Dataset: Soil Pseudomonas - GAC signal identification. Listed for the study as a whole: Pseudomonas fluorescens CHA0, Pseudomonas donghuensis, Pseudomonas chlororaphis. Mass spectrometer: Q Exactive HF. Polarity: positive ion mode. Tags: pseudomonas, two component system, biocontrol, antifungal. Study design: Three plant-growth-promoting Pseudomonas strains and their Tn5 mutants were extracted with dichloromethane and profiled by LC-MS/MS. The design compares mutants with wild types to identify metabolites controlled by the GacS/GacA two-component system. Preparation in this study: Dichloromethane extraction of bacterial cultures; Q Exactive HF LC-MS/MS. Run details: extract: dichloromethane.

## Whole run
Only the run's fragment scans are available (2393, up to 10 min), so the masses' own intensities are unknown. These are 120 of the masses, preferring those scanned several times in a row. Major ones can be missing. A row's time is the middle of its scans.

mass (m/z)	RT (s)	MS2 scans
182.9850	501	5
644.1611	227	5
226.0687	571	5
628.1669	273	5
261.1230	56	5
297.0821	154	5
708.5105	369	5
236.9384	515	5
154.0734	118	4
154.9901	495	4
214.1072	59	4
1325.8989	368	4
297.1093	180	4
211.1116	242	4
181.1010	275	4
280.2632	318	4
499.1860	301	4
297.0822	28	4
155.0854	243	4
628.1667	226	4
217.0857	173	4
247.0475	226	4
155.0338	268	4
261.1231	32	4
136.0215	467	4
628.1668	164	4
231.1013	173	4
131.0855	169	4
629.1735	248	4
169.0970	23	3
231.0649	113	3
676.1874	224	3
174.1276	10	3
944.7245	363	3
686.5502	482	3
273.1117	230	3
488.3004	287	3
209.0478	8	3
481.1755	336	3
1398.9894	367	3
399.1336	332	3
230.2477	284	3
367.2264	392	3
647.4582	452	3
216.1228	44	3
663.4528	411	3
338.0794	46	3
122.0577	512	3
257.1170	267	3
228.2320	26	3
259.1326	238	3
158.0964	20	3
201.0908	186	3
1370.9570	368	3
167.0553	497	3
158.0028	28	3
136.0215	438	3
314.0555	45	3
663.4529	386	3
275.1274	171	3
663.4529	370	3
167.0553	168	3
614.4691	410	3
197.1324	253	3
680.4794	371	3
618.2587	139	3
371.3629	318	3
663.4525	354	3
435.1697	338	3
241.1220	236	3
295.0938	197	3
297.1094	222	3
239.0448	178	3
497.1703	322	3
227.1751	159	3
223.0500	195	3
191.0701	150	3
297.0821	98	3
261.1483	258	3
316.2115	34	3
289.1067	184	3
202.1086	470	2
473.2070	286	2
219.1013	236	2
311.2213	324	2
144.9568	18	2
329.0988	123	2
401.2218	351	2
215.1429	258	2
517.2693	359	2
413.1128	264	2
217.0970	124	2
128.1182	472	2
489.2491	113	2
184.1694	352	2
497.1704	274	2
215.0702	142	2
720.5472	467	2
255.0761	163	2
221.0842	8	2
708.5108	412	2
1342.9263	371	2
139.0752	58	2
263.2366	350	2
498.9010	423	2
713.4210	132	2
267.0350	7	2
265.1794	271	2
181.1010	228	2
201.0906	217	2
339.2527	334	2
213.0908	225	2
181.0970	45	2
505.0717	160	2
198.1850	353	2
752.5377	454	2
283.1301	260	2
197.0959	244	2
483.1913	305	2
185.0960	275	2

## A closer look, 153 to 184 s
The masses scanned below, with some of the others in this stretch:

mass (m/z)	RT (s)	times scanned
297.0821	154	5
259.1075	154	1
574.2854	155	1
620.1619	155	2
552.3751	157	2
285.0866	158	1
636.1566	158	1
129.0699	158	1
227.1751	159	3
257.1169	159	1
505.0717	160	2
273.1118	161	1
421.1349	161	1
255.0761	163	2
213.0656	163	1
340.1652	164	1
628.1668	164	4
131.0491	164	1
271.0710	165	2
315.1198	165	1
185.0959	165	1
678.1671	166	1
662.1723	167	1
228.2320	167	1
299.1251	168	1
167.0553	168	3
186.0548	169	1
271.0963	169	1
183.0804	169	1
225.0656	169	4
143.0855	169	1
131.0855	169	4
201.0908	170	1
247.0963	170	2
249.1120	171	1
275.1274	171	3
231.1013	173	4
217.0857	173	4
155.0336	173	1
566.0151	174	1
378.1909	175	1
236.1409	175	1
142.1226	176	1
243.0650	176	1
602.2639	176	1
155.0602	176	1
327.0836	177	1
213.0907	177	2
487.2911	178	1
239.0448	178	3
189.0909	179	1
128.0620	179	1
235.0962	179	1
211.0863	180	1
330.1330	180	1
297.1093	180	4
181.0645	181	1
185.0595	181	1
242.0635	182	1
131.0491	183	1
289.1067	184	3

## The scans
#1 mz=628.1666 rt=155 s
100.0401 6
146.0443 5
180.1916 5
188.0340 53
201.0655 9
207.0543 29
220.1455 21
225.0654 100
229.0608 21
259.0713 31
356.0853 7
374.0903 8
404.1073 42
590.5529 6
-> Ion formula probably C31H26N5O10+.
Peaks:
259.0713 C13H11N2O4+
229.0608 C12H9N2O3+
225.0654 C13H9N2O2+
201.0655 C11H9N2O2+
188.0340 C10H6NO3+
146.0443 C5H8NO4+
100.0401 C4H6NO2+

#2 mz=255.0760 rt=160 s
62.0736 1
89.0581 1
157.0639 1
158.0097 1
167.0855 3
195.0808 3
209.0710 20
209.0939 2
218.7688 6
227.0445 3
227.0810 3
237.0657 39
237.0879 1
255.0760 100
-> Likely formula C14H10N2O3 ([M+H]+, ion C14H11N2O3+).
Peaks:
255.0760 C14H11N2O3+ (precursor)
237.0657 C14H9N2O2+ (H2O lost)
227.0810 C13H11N2O2+ (CO lost)
227.0445 C12H7N2O3+ (C2H4 lost)
209.0710 C13H9N2O+ (CH2O2 lost)
167.0855 C13H11+ (CN2O3 lost)
Ranked candidates for C14H10N2O3 [M+H]+:
6-(hydroxymethyl)phenazine-1-carboxylic acid, O=C(O)c1cccc2nc3c(CO)cccc3nc12, p=0.22
none of these, p=0.78

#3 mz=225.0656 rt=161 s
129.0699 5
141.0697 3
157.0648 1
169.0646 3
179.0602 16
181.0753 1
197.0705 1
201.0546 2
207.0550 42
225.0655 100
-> Composition C13H9N2O2+; not identified further.
Peaks:
225.0655 C13H9N2O2+ (precursor)
207.0550 C13H7N2O+ (H2O lost)
179.0602 C12H7N2+ (CH2O2 lost)
169.0646 C12H9O+ (CN2O lost)
141.0697 C11H9+ (C2N2O2 lost)
129.0699 C10H9+ (C3N2O2 lost)

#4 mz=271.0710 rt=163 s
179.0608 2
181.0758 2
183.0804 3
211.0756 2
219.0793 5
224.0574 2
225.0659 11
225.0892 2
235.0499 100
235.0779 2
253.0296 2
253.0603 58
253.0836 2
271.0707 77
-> Likely formula C14H10N2O4 ([M+H]+, ion C14H11N2O4+). Likely class: Diazanaphthalenes.
Peaks:
271.0707 C14H11N2O4+ (precursor)
253.0603 C14H9N2O3+ (H2O lost)
225.0659 C13H9N2O2+ (CH2O2 lost)
Ranked candidates for C14H10N2O4 [M+H]+:
5,10-dihydrophenazine-1,6-dicarboxylic acid, O=C(O)c1cccc2c1Nc1cccc(C(=O)O)c1N2, p=0.21
O=C(O)c1cccc2nc3c(CO)ccc(O)c3nc12, p=0.05
none of these, p=0.74

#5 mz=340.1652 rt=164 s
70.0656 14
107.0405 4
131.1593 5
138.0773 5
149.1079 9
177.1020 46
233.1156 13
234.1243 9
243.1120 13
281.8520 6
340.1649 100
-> Composition C19H22N3O3+; not identified further. Likely class: Carboxylic acids and derivatives.
Peaks:
340.1649 C19H22N3O3+ (precursor)
234.1243 C12H16N3O2+
233.1156 C12H15N3O2+•
177.1020 C10H13N2O+
149.1079 C9H13N2+
70.0656 C4H8N+

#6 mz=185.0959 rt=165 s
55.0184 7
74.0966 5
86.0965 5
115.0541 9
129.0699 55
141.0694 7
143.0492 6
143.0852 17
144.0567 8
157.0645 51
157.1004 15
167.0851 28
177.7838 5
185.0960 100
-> Composition C13H13O+; not identified further.
Peaks:
185.0960 C13H13O+ (precursor)
167.0851 C13H11+ (H2O lost)
157.1004 C12H13+ (CO lost)
157.0645 C11H9O+ (C2H4 lost)
144.0567 C10H8O+•
143.0852 C11H11+ (C2H2O lost)
143.0492 C10H7O+ (C3H6 lost)
141.0694 C11H9+ (C2H4O lost)
129.0699 C10H9+ (C3H4O lost)
115.0541 C9H7+ (C4H6O lost)
55.0184 C3H3O+

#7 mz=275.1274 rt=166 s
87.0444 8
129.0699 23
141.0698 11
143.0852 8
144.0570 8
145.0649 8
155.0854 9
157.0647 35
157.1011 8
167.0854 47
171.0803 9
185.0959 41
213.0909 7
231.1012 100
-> Composition C16H19O4+; not identified further.
Peaks:
231.1012 C14H15O3+ (C2H4O lost)
213.0909 C14H13O2+ (C2H6O2 lost)
185.0959 C13H13O+ (C3H6O3 lost)
171.0803 C12H11O+
167.0854 C13H11+
157.1011 C12H13+
157.0647 C11H9O+
155.0854 C12H11+
145.0649 C10H9O+
143.0852 C11H11+
141.0698 C11H9+
129.0699 C10H9+
87.0444 C4H7O2+

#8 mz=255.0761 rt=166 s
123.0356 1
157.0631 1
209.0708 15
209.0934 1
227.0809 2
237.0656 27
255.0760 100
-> Likely formula C14H10N2O3 ([M+H]+, ion C14H11N2O3+).
Peaks:
255.0760 C14H11N2O3+ (precursor)
237.0656 C14H9N2O2+ (H2O lost)
227.0809 C13H11N2O2+ (CO lost)
209.0708 C13H9N2O+ (CH2O2 lost)
Ranked candidates for C14H10N2O3 [M+H]+:
6-(hydroxymethyl)phenazine-1-carboxylic acid, O=C(O)c1cccc2nc3c(CO)cccc3nc12, p=0.23
none of these, p=0.77

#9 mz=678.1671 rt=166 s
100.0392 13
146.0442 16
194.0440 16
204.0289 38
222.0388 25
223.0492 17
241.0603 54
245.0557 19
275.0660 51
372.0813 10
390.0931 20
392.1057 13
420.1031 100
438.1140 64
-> Fragments with one fitting formula: 100.0392 C4H6NO2+.

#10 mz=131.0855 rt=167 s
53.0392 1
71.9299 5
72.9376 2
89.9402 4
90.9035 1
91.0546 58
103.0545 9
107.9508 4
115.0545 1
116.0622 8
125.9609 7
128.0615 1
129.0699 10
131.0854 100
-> Composition C10H11+; not identified further.
Peaks:
131.0854 C10H11+ (precursor)
116.0622 C9H8+•
103.0545 C8H7+ (C2H4 lost)
91.0546 C7H7+ (C3H4 lost)

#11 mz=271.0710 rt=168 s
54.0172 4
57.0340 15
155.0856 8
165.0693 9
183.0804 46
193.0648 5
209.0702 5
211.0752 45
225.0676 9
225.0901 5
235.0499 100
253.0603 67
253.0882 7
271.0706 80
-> Likely formula C14H10N2O4 ([M+H]+, ion C14H11N2O4+). Likely class: Diazanaphthalenes.
Peaks:
271.0706 C14H11N2O4+ (precursor)
253.0603 C14H9N2O3+ (H2O lost)
183.0804 C13H11O+ (CN2O3 lost)
165.0693 C13H9+
155.0856 C12H11+
57.0340 C3H5O+
Ranked candidates for C14H10N2O4 [M+H]+:
5,10-dihydrophenazine-1,6-dicarboxylic acid, O=C(O)c1cccc2c1Nc1cccc(C(=O)O)c1N2, p=0.21
O=C(O)c1cccc2nc3c(CO)ccc(O)c3nc12, p=0.05
none of these, p=0.74

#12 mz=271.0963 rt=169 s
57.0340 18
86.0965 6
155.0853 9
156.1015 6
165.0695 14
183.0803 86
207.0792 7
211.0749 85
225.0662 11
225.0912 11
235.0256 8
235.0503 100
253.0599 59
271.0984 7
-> Composition C16H15O4+; not identified further.
Peaks:
271.0984 C16H15O4+ (precursor)
225.0912 C15H13O2+ (CH2O2 lost)
211.0749 C14H11O2+ (C2H4O2 lost)
183.0803 C13H11O+ (C3H4O3 lost)
165.0695 C13H9+
155.0853 C12H11+
57.0340 C3H5O+

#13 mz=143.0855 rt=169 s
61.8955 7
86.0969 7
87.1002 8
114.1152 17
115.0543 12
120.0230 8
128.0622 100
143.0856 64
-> Composition C11H11+; not identified further. Possibly formed in the source.
Peaks:
143.0856 C11H11+ (precursor)
128.0622 C10H8+•
115.0543 C9H7+ (C2H4 lost)

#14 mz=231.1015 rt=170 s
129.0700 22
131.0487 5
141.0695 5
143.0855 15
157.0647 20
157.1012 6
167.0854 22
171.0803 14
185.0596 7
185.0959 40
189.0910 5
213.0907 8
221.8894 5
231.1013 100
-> Composition C14H15O3+; not identified further.
Peaks:
231.1013 C14H15O3+ (precursor)
213.0907 C14H13O2+ (H2O lost)
189.0910 C12H13O2+ (C2H2O lost)
185.0959 C13H13O+ (CH2O2 lost)
185.0596 C12H9O2+ (C2H6O lost)
171.0803 C12H11O+ (C2H4O2 lost)
167.0854 C13H11+ (CH2O2 + H2O lost)
157.1012 C12H13+ (C2H2O3 lost)
157.0647 C11H9O+ (C3H6O2 lost)
143.0855 C11H11+ (C3H4O3 lost)
141.0695 C11H9+ (C3H6O3 lost)
131.0487 C9H7O+
129.0700 C10H9+

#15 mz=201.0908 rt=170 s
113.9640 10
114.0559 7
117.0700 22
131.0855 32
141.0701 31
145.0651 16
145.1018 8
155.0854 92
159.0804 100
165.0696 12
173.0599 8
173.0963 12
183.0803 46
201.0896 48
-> Composition C13H13O2+; not identified further.
Peaks:
201.0896 C13H13O2+ (precursor)
183.0803 C13H11O+ (H2O lost)
173.0963 C12H13O+ (CO lost)
173.0599 C11H9O2+ (C2H4 lost)
165.0696 C13H9+ (2 H2O lost)
159.0804 C11H11O+ (C2H2O lost)
155.0854 C12H11+ (CH2O2 lost)
145.1018 C11H13+ (C2O2 lost)
145.0651 C10H9O+ (C3H4O lost)
141.0701 C11H9+ (C2H4O2 lost)
131.0855 C10H11+ (C3H2O2 lost)
117.0700 C9H9+ (C4H4O2 lost)

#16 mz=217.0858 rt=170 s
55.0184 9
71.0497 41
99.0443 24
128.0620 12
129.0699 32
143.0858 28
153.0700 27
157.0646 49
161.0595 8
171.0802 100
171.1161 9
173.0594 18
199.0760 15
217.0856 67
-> Composition C13H13O3+; not identified further.
Peaks:
217.0856 C13H13O3+ (precursor)
199.0760 C13H11O2+ (H2O lost)
173.0594 C11H9O2+ (C2H4O lost)
171.0802 C12H11O+ (CH2O2 lost)
161.0595 C10H9O2+ (C3H4O lost)
157.0646 C11H9O+ (C2H4O2 lost)
153.0700 C12H9+ (CH2O2 + H2O lost)
143.0858 C11H11+ (C2H2O3 lost)
129.0699 C10H9+ (C3H4O3 lost)
128.0620 C10H8+•
99.0443 C5H7O2+
71.0497 C4H7O+
55.0184 C3H3O+

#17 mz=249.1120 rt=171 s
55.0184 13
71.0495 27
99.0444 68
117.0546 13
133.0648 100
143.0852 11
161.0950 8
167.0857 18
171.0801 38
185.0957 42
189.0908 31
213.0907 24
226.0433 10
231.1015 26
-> Composition C14H17O4+; not identified further.
Peaks:
231.1015 C14H15O3+ (H2O lost)
213.0907 C14H13O2+ (2 H2O lost)
189.0908 C12H13O2+ (C2H4O2 lost)
185.0957 C13H13O+ (CH2O2 + H2O lost)
171.0801 C12H11O+ (C2H6O3 lost)
167.0857 C13H11+
143.0852 C11H11+
133.0648 C9H9O+
117.0546 C5H9O3+
99.0444 C5H7O2+
71.0495 C4H7O+
55.0184 C3H3O+

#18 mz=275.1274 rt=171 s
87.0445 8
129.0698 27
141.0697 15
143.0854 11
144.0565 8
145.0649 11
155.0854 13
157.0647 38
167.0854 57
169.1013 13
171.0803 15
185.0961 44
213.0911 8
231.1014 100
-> Composition C16H19O4+; not identified further.
Peaks:
231.1014 C14H15O3+ (C2H4O lost)
213.0911 C14H13O2+ (C2H6O2 lost)
185.0961 C13H13O+ (C3H6O3 lost)
171.0803 C12H11O+
169.1013 C13H13+
167.0854 C13H11+
157.0647 C11H9O+
155.0854 C12H11+
145.0649 C10H9O+
143.0854 C11H11+
141.0697 C11H9+
129.0698 C10H9+
87.0445 C4H7O2+

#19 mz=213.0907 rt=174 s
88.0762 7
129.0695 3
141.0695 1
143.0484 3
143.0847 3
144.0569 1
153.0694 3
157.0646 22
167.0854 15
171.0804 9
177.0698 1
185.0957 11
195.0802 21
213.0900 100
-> Composition C14H13O2+; not identified further.
Peaks:
213.0900 C14H13O2+ (precursor)
195.0802 C14H11O+ (H2O lost)
185.0957 C13H13O+ (CO lost)
177.0698 C14H9+ (2 H2O lost)
171.0804 C12H11O+ (C2H2O lost)
167.0854 C13H11+ (CH2O2 lost)
157.0646 C11H9O+ (C3H4O lost)
153.0694 C12H9+ (C2H4O2 lost)
143.0484 C10H7O+ (C4H6O lost)
141.0695 C11H9+ (C3H4O2 lost)
129.0695 C10H9+ (C4H4O2 lost)

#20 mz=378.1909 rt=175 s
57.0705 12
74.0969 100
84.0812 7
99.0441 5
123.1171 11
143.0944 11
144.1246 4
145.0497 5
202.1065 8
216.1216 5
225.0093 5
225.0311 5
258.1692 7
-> Fragments with one fitting formula: 145.0497 C6H9O4+, 123.1171 C9H15+, 99.0441 C5H7O2+, 84.0812 C5H10N+, 74.0969 C4H12N+.

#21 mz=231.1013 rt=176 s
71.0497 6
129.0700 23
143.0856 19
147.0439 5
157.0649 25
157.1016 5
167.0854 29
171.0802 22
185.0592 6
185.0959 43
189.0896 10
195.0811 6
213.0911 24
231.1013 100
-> Composition C14H15O3+; not identified further.
Peaks:
231.1013 C14H15O3+ (precursor)
213.0911 C14H13O2+ (H2O lost)
195.0811 C14H11O+ (2 H2O lost)
185.0959 C13H13O+ (CH2O2 lost)
185.0592 C12H9O2+ (C2H6O lost)
171.0802 C12H11O+ (C2H4O2 lost)
167.0854 C13H11+ (CH2O2 + H2O lost)
157.1016 C12H13+ (C2H2O3 lost)
157.0649 C11H9O+ (C3H6O2 lost)
147.0439 C9H7O2+ (C5H8O lost)
143.0856 C11H11+ (C3H4O3 lost)
129.0700 C10H9+
71.0497 C4H7O+

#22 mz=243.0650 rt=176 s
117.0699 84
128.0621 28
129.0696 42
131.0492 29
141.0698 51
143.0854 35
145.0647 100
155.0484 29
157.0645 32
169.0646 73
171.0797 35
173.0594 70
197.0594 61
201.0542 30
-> Likely formula C14H10O4 ([M+H]+, ion C14H11O4+).
Peaks:
201.0542 C12H9O3+ (C2H2O lost)
197.0594 C13H9O2+ (CH2O2 lost)
173.0594 C11H9O2+ (C3H2O2 lost)
171.0797 C12H11O+ (C2O3 lost)
169.0646 C12H9O+ (C2H2O3 lost)
157.0645 C11H9O+ (C3H2O3 lost)
155.0484 C11H7O+ (C3H4O3 lost)
145.0647 C10H9O+ (C4H2O3 lost)
143.0854 C11H11+ (C3O4 lost)
141.0698 C11H9+
131.0492 C9H7O+
129.0696 C10H9+
128.0621 C10H8+•
Ranked candidates for C14H10O4 [M+H]+:
Moracin M, Oc1cc(O)cc(-c2cc3ccc(O)cc3o2)c1, p=0.14
none of these, p=0.86

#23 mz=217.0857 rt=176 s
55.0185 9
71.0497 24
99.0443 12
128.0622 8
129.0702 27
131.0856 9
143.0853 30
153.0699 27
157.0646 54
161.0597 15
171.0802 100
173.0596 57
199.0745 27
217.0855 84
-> Composition C13H13O3+; not identified further.
Peaks:
217.0855 C13H13O3+ (precursor)
173.0596 C11H9O2+ (C2H4O lost)
171.0802 C12H11O+ (CH2O2 lost)
161.0597 C10H9O2+ (C3H4O lost)
157.0646 C11H9O+ (C2H4O2 lost)
153.0699 C12H9+ (CH2O2 + H2O lost)
143.0853 C11H11+ (C2H2O3 lost)
131.0856 C10H11+ (C3H2O3 lost)
129.0702 C10H9+ (C3H4O3 lost)
99.0443 C5H7O2+
71.0497 C4H7O+
55.0185 C3H3O+

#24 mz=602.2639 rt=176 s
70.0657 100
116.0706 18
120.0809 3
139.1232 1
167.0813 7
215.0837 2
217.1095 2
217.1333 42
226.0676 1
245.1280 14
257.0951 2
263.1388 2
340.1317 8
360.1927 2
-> Likely formula C29H39N5O7S ([M+H]+, ion C29H40N5O7S+). Likely class: Polypeptides.
Peaks:
245.1280 C14H17N2O2+
217.1333 C13H17N2O+
167.0813 C8H11N2O2+
116.0706 C5H10NO2+
70.0657 C4H8N+
Ranked candidates for C29H39N5O7S [M+H]+:
CSCCC(NC(=O)C1CCC(=O)N1)C(=O)N1CCCC1C(=O)NC(Cc1ccccc1)C(=O)N1CCCC1C(=O)O (in silico), p=0.21
none of these, p=0.79

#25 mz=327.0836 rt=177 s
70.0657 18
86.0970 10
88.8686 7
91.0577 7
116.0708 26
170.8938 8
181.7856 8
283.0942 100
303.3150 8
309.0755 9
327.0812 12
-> Neutral losses: CO2 to 283.0942. Fragments with one fitting formula: 116.0708 C5H10NO2+, 86.0970 C5H12N+, 70.0657 C4H8N+. Possible markers: 70.0657 (proline immonium).

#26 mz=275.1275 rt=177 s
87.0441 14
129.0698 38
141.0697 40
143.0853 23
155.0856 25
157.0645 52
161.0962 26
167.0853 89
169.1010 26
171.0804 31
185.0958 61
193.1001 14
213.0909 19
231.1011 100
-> Composition C16H19O4+; not identified further.
Peaks:
231.1011 C14H15O3+ (C2H4O lost)
213.0909 C14H13O2+ (C2H6O2 lost)
185.0958 C13H13O+ (C3H6O3 lost)
171.0804 C12H11O+
169.1010 C13H13+
167.0853 C13H11+
161.0962 C11H13O+
157.0645 C11H9O+
155.0856 C12H11+
143.0853 C11H11+
141.0697 C11H9+
129.0698 C10H9+
87.0441 C4H7O2+

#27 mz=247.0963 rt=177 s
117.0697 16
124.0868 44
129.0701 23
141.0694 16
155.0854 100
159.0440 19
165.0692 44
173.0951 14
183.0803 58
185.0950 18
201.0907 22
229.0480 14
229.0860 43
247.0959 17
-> Composition C14H15O4+; not identified further.
Peaks:
247.0959 C14H15O4+ (precursor)
229.0860 C14H13O3+ (H2O lost)
201.0907 C13H13O2+ (CH2O2 lost)
183.0803 C13H11O+ (CH2O2 + H2O lost)
165.0692 C13H9+
159.0440 C10H7O2+ (C4H8O2 lost)
155.0854 C12H11+ (C2H4O4 lost)
141.0694 C11H9+
129.0701 C10H9+
117.0697 C9H9+

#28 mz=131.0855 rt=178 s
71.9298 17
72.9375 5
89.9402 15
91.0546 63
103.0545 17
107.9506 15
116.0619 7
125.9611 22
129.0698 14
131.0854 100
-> Composition C10H11+; not identified further.
Peaks:
131.0854 C10H11+ (precursor)
116.0619 C9H8+•
103.0545 C8H7+ (C2H4 lost)
91.0546 C7H7+ (C3H4 lost)

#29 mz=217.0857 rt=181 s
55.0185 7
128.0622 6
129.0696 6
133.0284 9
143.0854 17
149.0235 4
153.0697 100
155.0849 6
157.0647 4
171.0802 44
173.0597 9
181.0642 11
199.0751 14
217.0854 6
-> Composition C13H13O3+; not identified further.
Peaks:
217.0854 C13H13O3+ (precursor)
199.0751 C13H11O2+ (H2O lost)
181.0642 C13H9O+ (2 H2O lost)
173.0597 C11H9O2+ (C2H4O lost)
171.0802 C12H11O+ (CH2O2 lost)
155.0849 C12H11+ (CH2O3 lost)
153.0697 C12H9+ (CH2O2 + H2O lost)
143.0854 C11H11+ (C2H2O3 lost)
133.0284 C8H5O2+ (C5H8O lost)
129.0696 C10H9+ (C3H4O3 lost)
55.0185 C3H3O+

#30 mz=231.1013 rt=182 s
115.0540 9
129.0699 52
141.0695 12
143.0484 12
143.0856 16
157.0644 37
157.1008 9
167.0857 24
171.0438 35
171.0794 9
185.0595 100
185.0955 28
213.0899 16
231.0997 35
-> Composition C14H15O3+; not identified further.
Peaks:
231.0997 C14H15O3+ (precursor)
185.0955 C13H13O+ (CH2O2 lost)
185.0595 C12H9O2+ (C2H6O lost)
171.0438 C11H7O2+ (C3H8O lost)
167.0857 C13H11+ (CH2O2 + H2O lost)
157.1008 C12H13+ (C2H2O3 lost)
157.0644 C11H9O+ (C3H6O2 lost)
143.0856 C11H11+ (C3H4O3 lost)
143.0484 C10H7O+ (C4H8O2 lost)
141.0695 C11H9+ (C3H6O3 lost)
129.0699 C10H9+
115.0540 C9H7+

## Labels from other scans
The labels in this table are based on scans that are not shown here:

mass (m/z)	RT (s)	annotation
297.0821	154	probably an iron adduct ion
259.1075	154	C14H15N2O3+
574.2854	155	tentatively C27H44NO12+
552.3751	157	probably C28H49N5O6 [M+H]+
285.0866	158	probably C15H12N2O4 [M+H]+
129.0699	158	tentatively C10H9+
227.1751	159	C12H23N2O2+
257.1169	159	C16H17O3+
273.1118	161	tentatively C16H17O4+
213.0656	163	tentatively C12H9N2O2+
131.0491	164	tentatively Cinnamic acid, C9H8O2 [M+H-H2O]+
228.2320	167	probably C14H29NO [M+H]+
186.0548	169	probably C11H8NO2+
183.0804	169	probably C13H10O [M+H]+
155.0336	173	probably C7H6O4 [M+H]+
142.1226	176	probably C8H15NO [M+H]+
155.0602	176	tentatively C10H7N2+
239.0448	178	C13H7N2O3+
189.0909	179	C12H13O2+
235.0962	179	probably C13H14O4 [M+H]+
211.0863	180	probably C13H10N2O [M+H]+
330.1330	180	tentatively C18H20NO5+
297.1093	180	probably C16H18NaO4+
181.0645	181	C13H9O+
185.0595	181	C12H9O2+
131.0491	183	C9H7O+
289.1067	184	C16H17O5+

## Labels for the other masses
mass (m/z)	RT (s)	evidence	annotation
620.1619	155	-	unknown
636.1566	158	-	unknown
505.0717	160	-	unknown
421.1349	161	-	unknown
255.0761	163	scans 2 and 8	probably C14H10N2O3 [M+H]+
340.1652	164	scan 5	C19H22N3O3+
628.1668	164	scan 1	tentatively C31H26N5O10+
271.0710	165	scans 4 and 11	probably C14H10N2O4 [M+H]+
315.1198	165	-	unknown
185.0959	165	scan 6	C13H13O+
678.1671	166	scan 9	unknown
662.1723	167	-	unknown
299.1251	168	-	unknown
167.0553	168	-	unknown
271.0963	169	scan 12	C16H15O4+
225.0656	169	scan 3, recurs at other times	C13H9N2O2+ (perhaps background, or a peak's tail)
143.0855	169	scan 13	probably C11H11+
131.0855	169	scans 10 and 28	C10H11+
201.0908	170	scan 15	C13H13O2+
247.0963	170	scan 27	C14H15O4+
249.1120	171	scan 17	C14H17O4+
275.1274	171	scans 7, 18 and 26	C16H19O4+
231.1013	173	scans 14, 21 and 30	C14H15O3+
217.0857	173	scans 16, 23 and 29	C13H13O3+
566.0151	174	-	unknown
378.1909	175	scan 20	unknown
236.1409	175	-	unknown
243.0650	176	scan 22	probably C14H10O4 [M+H]+
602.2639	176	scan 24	probably C29H39N5O7S [M+H]+
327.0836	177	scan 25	unknown
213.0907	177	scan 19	C14H13O2+
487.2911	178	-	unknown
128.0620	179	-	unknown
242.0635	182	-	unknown